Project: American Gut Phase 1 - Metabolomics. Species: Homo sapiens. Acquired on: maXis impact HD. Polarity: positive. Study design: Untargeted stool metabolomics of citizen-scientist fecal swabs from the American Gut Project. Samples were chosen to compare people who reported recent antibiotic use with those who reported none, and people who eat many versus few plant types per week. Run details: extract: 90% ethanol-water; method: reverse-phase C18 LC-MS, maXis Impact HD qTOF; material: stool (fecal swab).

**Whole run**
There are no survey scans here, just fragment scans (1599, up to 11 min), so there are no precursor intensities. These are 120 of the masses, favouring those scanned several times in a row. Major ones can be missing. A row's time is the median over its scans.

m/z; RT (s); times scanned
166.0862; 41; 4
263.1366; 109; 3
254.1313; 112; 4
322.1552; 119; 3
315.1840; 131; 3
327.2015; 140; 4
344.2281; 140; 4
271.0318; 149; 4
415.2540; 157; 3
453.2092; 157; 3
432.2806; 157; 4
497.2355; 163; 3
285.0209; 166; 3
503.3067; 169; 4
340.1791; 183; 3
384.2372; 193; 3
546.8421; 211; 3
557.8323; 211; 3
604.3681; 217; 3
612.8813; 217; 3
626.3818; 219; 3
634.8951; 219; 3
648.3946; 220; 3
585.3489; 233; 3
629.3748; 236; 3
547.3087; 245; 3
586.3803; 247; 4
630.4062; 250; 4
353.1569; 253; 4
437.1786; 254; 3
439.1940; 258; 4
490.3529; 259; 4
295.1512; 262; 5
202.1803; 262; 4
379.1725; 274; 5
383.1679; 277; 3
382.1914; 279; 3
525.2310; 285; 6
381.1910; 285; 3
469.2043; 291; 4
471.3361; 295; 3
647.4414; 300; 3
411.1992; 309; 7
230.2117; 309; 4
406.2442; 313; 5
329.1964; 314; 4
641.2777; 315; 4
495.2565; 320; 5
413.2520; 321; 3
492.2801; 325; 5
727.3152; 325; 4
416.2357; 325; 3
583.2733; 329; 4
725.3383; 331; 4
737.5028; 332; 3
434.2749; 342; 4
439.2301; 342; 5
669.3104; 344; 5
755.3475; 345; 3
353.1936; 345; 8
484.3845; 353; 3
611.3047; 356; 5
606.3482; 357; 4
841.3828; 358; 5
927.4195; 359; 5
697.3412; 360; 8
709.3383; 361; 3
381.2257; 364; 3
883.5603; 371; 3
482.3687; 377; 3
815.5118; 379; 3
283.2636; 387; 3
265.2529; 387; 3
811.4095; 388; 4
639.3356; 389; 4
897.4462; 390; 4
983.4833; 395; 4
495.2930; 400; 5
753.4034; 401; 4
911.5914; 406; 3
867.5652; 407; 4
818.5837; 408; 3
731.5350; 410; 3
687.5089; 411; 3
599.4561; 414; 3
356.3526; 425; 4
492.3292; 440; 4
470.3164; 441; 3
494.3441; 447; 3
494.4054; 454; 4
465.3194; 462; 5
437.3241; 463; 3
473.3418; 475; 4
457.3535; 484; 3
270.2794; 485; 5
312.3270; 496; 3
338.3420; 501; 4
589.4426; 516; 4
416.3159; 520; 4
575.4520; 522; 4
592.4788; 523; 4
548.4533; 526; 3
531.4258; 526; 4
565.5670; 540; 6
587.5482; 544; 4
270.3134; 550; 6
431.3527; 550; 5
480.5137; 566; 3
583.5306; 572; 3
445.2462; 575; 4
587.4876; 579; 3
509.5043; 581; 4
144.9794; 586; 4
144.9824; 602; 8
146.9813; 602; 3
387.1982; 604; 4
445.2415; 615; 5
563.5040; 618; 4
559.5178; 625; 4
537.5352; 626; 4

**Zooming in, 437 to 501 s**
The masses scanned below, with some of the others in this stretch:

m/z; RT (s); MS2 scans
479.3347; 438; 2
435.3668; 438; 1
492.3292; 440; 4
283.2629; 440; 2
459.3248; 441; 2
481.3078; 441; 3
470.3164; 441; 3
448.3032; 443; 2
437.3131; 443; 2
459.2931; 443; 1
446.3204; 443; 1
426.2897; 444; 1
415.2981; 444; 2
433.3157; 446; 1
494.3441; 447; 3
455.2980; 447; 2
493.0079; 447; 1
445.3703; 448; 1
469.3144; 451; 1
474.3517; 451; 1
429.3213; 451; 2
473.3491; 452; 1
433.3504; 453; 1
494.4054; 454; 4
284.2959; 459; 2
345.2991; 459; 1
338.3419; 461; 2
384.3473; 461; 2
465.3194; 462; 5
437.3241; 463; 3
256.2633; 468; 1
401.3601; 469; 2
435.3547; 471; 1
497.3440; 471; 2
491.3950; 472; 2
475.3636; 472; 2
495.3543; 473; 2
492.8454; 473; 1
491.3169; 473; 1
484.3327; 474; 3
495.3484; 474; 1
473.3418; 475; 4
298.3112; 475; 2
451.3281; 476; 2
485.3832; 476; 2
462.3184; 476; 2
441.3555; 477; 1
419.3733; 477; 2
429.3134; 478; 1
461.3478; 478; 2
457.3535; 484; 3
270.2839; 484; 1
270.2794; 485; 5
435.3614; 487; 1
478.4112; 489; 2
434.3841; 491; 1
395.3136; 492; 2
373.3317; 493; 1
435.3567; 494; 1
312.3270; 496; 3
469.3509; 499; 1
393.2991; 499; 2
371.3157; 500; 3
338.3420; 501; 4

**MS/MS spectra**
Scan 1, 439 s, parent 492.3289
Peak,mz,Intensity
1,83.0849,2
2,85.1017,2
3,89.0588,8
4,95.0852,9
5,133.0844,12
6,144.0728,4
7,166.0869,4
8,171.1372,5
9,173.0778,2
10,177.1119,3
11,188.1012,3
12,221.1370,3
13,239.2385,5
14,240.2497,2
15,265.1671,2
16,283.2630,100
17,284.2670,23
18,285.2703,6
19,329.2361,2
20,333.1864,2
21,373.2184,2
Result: Best ion formula, uncertain: C28H46NO6+. This scan alone may not settle the call.
Peaks: 95.0852 C7H11+ | 171.1372 C10H19O2+ | 283.2630 C18H35O2+

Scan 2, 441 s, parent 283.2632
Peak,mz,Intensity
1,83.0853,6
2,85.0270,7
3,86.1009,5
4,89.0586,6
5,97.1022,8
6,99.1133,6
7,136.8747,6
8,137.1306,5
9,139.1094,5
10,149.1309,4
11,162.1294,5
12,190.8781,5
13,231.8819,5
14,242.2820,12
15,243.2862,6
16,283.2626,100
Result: Composition C18H35O2+; not identified further. This scan alone may not settle the call.

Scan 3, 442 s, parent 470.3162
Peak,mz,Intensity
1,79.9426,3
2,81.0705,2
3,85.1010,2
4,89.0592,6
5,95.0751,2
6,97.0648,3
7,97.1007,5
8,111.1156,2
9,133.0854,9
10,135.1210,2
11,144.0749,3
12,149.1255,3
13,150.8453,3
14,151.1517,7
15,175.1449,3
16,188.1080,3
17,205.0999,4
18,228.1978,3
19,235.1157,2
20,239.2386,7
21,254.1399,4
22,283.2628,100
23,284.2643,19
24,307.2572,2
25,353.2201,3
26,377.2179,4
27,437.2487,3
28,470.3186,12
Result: By mass alone: 97.1007 C7H13+, 89.0592 C4H9O2+.

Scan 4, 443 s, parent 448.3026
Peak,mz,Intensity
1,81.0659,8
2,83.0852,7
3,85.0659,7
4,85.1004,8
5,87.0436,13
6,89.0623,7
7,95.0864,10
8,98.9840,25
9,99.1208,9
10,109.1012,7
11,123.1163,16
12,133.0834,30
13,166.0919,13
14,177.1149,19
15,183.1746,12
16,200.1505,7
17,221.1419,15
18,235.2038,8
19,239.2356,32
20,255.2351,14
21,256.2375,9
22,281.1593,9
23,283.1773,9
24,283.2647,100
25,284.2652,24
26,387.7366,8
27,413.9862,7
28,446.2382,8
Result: Best ion formula, uncertain: C26H42NO5+. This scan alone may not settle the call.

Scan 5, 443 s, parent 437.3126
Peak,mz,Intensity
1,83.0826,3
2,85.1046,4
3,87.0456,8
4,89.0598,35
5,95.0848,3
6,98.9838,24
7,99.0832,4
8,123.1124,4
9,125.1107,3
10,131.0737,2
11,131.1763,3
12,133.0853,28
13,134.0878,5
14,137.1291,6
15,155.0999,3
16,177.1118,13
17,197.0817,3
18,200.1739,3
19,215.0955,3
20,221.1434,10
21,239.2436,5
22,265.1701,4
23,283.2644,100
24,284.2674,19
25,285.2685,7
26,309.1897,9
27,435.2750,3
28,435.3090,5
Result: Best ion formula, uncertain: C22H45O8+. This scan alone may not settle the call.
Peaks: 89.0598 C4H9O2+ | 283.2644 C18H35O2+ | 309.1897 C14H29O7+

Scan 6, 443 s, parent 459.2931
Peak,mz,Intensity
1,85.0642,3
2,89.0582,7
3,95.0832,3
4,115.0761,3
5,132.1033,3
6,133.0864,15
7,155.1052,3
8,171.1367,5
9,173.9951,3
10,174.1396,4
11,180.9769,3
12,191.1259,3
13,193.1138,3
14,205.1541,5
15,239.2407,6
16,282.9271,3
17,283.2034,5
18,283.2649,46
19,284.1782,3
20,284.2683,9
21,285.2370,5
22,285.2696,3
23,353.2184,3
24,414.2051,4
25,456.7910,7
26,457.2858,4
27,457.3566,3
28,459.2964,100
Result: Best ion formula, uncertain: C24H43O8+. This scan alone may not settle the call.

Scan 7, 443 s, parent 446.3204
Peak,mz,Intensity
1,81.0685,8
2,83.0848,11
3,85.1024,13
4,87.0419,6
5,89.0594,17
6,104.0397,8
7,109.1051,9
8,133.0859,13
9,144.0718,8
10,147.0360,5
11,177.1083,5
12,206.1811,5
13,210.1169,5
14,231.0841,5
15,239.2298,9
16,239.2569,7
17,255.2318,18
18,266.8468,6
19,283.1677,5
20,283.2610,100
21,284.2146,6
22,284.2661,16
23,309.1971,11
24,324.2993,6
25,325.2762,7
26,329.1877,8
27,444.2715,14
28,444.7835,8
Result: By mass alone: 89.0594 C4H9O2+, 83.0848 C6H11+. Often a marker: 89.0594 (polyethylene glycol unit); isomers are possible.

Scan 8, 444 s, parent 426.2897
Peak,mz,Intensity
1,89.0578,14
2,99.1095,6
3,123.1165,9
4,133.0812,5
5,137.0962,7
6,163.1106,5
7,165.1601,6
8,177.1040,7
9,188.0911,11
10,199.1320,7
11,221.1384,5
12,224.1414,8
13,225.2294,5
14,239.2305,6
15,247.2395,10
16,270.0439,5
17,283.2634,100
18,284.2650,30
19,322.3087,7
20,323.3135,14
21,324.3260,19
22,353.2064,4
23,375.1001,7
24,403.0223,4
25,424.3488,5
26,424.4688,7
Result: By mass alone: 137.0962 C9H13O+, 123.1165 C9H15+.

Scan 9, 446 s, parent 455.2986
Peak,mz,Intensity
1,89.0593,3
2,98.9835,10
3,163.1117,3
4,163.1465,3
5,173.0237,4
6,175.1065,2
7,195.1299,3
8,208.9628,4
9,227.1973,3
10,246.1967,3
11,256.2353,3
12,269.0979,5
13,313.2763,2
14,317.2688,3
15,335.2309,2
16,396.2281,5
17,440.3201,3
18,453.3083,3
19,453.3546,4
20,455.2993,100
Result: By mass alone: 163.1117 C11H15O+, 89.0593 C4H9O2+. Often a marker: 89.0593 (polyethylene glycol unit); isomers are possible.

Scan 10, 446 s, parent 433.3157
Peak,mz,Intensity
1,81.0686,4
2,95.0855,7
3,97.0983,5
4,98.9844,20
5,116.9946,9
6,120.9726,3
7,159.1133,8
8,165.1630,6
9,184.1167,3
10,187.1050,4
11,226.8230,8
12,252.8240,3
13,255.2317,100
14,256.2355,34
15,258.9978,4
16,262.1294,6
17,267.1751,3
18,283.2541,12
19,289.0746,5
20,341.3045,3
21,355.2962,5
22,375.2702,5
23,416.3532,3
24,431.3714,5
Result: By mass alone: 165.1630 C12H21+, 95.0855 C7H11+.

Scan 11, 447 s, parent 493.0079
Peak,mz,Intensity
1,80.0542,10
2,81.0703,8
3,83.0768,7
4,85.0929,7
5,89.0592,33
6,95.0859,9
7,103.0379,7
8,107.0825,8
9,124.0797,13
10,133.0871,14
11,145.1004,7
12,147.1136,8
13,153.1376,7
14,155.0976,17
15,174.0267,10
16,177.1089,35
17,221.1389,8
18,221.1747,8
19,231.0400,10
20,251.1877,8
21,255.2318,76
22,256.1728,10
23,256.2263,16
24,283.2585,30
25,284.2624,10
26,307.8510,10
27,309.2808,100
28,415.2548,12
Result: By mass alone: 153.1376 C9H17N2+, 145.1004 C11H13+, 103.0379 C4H7O3+, 95.0859 C7H11+, 89.0592 C4H9O2+, 81.0703 C6H9+. Often a marker: 89.0592 (polyethylene glycol unit); isomers are possible.

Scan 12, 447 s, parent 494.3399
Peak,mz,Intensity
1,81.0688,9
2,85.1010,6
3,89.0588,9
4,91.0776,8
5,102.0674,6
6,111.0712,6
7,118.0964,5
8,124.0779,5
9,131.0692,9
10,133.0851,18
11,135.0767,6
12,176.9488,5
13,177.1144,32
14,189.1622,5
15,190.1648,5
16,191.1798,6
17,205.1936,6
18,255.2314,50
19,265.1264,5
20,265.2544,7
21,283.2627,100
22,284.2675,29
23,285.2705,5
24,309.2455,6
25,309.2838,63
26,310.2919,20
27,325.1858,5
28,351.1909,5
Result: By mass alone: 89.0588 C4H9O2+, 85.1010 C6H13+, 81.0688 C6H9+.

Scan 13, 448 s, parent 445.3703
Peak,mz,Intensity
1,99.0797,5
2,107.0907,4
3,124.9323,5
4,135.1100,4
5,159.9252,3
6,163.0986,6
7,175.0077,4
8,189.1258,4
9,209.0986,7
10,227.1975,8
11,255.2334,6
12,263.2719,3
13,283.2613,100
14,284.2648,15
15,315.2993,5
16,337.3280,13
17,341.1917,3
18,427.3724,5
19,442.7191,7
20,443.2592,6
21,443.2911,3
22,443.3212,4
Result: Best ion formula, uncertain: C29H49O3+. This scan alone may not settle the call.
Peaks: 99.0797 C6H11O+ | 283.2613 C18H35O2+

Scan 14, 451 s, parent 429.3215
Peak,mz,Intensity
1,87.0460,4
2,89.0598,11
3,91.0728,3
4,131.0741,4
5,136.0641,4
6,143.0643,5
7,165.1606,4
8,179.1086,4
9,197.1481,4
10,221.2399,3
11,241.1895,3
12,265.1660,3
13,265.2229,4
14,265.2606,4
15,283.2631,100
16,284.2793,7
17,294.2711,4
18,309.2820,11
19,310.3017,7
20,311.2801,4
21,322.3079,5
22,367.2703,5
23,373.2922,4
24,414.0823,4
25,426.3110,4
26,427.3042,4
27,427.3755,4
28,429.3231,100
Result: Best ion formula, uncertain: C24H45O6+.
Peaks: 283.2631 C18H35O2+ | 429.3231 C24H45O6+ (precursor)

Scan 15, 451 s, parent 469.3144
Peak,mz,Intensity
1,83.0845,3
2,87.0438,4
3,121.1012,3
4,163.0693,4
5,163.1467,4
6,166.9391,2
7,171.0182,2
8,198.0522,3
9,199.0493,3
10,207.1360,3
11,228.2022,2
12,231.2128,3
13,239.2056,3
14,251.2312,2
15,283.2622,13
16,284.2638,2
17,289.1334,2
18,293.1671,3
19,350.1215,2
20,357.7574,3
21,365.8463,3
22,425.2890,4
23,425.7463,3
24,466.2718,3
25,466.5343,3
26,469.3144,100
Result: Best ion formula, uncertain: C24H46NaO7+. Another ion of the same compound would help confirm this.

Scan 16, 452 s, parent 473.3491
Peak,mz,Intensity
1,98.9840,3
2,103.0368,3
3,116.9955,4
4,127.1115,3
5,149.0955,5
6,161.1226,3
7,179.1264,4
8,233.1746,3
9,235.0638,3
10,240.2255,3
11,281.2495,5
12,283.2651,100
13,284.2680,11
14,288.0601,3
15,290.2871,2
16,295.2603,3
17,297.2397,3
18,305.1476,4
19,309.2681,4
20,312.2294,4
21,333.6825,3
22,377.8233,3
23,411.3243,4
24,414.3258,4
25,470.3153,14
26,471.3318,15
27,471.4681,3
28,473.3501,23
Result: Best ion formula, uncertain: C26H49O7+. Another ion of the same compound would help confirm this.

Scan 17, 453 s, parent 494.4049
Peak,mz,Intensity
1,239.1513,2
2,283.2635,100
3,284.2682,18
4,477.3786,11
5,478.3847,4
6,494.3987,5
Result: Composition C26H56NO7+; not identified further. Much of the strong signal is not assigned to this ion.

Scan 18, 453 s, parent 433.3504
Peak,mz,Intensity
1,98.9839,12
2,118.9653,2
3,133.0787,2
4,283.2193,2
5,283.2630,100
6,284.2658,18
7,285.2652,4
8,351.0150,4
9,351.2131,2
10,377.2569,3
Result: Tentatively 2-[2-[2-(2-hydroxyethoxy)ethoxy]ethoxy]ethyl hexadecanoate, CCCCCCCCCCCCCCCC(=O)OCCOCCOCCOCCO or a related isomer (C24H48O6, [M+H]+). This scan alone may not settle the call.
Peaks: 283.2630 C18H35O2+

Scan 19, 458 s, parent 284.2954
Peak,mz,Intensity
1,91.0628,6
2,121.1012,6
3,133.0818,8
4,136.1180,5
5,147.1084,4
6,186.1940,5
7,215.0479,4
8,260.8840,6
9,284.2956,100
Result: Best ion formula, uncertain: C18H38NO+.

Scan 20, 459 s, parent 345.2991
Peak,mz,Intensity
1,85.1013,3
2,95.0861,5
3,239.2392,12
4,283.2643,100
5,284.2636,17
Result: Tentatively 2-(2-hydroxyethoxy)ethyl hexadecanoate, CCCCCCCCCCCCCCCC(=O)OCCOCCO or a related isomer (C20H40O4, [M+H]+). Class: Fatty Acyls. This scan alone may not settle the call.
Peaks: 95.0861 C7H11+ | 283.2643 C18H35O2+ (loss of C2H6O2)

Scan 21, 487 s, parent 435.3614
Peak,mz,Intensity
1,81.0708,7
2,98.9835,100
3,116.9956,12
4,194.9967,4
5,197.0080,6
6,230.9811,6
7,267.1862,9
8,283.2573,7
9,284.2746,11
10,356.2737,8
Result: Best ion formula, uncertain: C24H52O4P+.
Chance of each structure for C24H51O4P [M+H]+: 26% Tris(2-ethylhexyl)phosphate, CCCCC(CC)COP(=O)(OCC(CC)CCCC)OCC(CC)CCCC | 74% something else
Peaks: 98.9835 H4O4P+

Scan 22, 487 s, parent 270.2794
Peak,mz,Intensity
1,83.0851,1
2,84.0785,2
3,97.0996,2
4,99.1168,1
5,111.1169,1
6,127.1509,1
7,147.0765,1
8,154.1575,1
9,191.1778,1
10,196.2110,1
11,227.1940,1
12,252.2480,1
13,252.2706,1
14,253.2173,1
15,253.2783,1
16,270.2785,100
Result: Best ion formula, uncertain: C17H36NO+.

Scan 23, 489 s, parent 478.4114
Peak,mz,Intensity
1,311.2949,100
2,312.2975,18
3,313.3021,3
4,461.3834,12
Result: Composition C26H56NO6+; not identified further. Much of the strong signal is not assigned to this ion.

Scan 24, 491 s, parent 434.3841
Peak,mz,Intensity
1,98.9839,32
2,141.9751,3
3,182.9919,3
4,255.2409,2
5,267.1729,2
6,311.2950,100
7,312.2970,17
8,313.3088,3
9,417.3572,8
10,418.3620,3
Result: Composition C24H52NO5+; not identified further. Much of the strong signal is not assigned to this ion.

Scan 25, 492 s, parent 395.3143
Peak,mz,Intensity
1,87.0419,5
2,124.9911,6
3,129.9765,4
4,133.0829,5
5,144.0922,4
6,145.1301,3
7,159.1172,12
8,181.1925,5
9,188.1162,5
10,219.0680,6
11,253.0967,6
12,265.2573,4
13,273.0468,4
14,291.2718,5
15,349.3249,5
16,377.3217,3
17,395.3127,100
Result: Best ion formula, uncertain: C24H43O4+. This scan alone may not settle the call.

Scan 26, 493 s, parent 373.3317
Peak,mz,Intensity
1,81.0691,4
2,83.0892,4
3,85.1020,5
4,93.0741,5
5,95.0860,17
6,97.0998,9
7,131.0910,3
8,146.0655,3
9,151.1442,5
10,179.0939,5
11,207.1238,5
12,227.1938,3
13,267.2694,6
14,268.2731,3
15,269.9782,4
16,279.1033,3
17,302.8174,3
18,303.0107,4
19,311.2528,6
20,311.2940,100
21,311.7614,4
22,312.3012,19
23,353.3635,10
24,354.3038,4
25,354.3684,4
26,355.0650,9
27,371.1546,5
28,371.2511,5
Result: Ion C22H45O4+, likely [M+H]+ of C22H44O4; structure open. Class: Fatty Acyls. This scan alone may not settle the call.
Chance of each structure for C22H44O4 [M+H]+: 37% 2-(2-hydroxyethoxy)ethyl octadecanoate, CCCCCCCCCCCCCCCCCC(=O)OCCOCCO | 13% 2-(2-hydroxyethoxy)ethyl 16-methylheptadecanoate, CC(C)CCCCCCCCCCCCCCC(=O)OCCOCCO | 4% 2-(2-hydroxyethoxy)ethyl 2-octyldecanoate, CCCCCCCCC(CCCCCCCC)C(=O)OCCOCCO | 46% something else
Peaks: 81.0691 C6H9+ | 85.1020 C6H13+ | 95.0860 C7H11+ | 311.2940 C20H39O2+ (loss of C2H6O2)

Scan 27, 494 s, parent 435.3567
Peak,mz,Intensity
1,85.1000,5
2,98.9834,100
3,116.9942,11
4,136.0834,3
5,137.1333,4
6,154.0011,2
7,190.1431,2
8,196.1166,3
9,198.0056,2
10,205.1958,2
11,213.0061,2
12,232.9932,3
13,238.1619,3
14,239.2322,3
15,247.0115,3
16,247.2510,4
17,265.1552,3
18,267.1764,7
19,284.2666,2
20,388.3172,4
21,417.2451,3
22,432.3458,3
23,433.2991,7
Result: [M+H]+ of C24H51O4P; best candidate, uncertain: Tris(2-ethylhexyl)phosphate, CCCCC(CC)COP(=O)(OCC(CC)CCCC)OCC(CC)CCCC. Class: Organic phosphoric acids and derivatives. This scan alone may not settle the call.
Chance of each structure for C24H51O4P [M+H]+: 52% Tris(2-ethylhexyl)phosphate, CCCCC(CC)COP(=O)(OCC(CC)CCCC)OCC(CC)CCCC | 11% trioctyl phosphate, CCCCCCCCOP(=O)(OCCCCCCCC)OCCCCCCCC | 5% tris(6-methylheptan-2-yl) phosphate, CC(C)CCCC(C)OP(=O)(OC(C)CCCC(C)C)OC(C)CCCC(C)C | 3% trioctan-4-yl phosphate, CCCCC(CCC)OP(=O)(OC(CCC)CCCC)OC(CCC)CCCC | 3% tris(5-methylheptyl) phosphate, CCC(C)CCCCOP(=O)(OCCCCC(C)CC)OCCCCC(C)CC | 26% something else
Peaks: 85.1000 C6H13+ | 98.9834 H4O4P+

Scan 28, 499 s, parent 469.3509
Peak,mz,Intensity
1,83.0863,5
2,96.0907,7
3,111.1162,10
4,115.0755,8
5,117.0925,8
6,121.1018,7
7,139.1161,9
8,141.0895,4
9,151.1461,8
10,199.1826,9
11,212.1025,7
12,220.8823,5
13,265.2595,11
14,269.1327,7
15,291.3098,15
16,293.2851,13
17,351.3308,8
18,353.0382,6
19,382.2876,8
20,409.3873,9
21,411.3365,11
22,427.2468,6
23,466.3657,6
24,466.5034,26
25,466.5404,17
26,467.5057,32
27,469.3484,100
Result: By mass alone: 121.1018 C9H13+, 115.0755 C6H11O2+, 111.1162 C8H15+, 83.0863 C6H11+.

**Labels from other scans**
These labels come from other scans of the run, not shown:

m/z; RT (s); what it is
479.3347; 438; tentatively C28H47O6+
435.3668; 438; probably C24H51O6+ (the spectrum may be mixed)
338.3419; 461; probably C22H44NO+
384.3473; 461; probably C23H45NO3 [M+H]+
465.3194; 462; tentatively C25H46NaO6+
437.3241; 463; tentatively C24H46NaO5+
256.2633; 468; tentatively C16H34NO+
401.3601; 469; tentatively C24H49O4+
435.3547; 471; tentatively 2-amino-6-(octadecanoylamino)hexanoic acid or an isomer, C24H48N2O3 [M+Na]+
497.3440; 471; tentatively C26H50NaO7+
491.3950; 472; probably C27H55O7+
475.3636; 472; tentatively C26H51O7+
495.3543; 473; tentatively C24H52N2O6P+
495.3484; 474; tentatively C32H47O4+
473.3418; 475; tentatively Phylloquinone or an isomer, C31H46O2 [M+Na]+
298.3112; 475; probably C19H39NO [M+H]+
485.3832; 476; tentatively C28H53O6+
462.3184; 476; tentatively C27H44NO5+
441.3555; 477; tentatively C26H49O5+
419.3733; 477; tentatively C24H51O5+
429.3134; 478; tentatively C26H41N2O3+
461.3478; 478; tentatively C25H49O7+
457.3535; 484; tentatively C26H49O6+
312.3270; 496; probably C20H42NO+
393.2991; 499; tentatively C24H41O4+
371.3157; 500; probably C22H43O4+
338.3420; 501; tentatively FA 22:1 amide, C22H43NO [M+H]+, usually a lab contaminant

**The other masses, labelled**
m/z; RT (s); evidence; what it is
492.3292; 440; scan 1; tentatively C28H46NO6+
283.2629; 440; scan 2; probably C18H35O2+
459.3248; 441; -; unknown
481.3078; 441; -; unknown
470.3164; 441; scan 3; unknown
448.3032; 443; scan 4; tentatively C26H42NO5+
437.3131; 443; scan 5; tentatively C22H45O8+
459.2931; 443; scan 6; tentatively C24H43O8+
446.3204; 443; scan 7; unknown
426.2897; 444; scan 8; unknown
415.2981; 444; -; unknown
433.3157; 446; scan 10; unknown
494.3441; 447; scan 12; unknown
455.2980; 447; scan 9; unknown
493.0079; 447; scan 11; unknown
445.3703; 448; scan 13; tentatively C29H49O3+
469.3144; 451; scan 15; tentatively C24H46NaO7+
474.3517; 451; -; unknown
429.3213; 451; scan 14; tentatively C24H45O6+
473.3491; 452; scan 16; tentatively C26H49O7+
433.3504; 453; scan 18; tentatively 2-[2-[2-(2-hydroxyethoxy)ethoxy]ethoxy]ethyl hexadecanoate or an isomer, C24H48O6 [M+H]+, usually a lab contaminant
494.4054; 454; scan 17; probably C26H56NO7+ (the spectrum may be mixed)
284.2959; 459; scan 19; tentatively C18H38NO+
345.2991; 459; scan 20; tentatively 2-(2-hydroxyethoxy)ethyl hexadecanoate or an isomer, C20H40O4 [M+H]+, usually a lab contaminant
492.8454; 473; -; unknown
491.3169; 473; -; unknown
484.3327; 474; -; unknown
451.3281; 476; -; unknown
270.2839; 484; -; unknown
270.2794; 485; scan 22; tentatively C17H36NO+
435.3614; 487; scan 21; tentatively C24H52O4P+
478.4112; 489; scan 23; probably C26H56NO6+ (the spectrum may be mixed)
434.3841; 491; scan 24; probably C24H52NO5+ (the spectrum may be mixed)
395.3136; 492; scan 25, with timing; tentatively C24H43O4+, though it may just be [M+Na]+ of the molecule that gives 373.3317 (C22H44O4)
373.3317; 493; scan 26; probably C22H44O4 [M+H]+
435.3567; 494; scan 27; tentatively Tris(2-ethylhexyl)phosphate, C24H51O4P [M+H]+, usually a lab contaminant
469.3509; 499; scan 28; unknown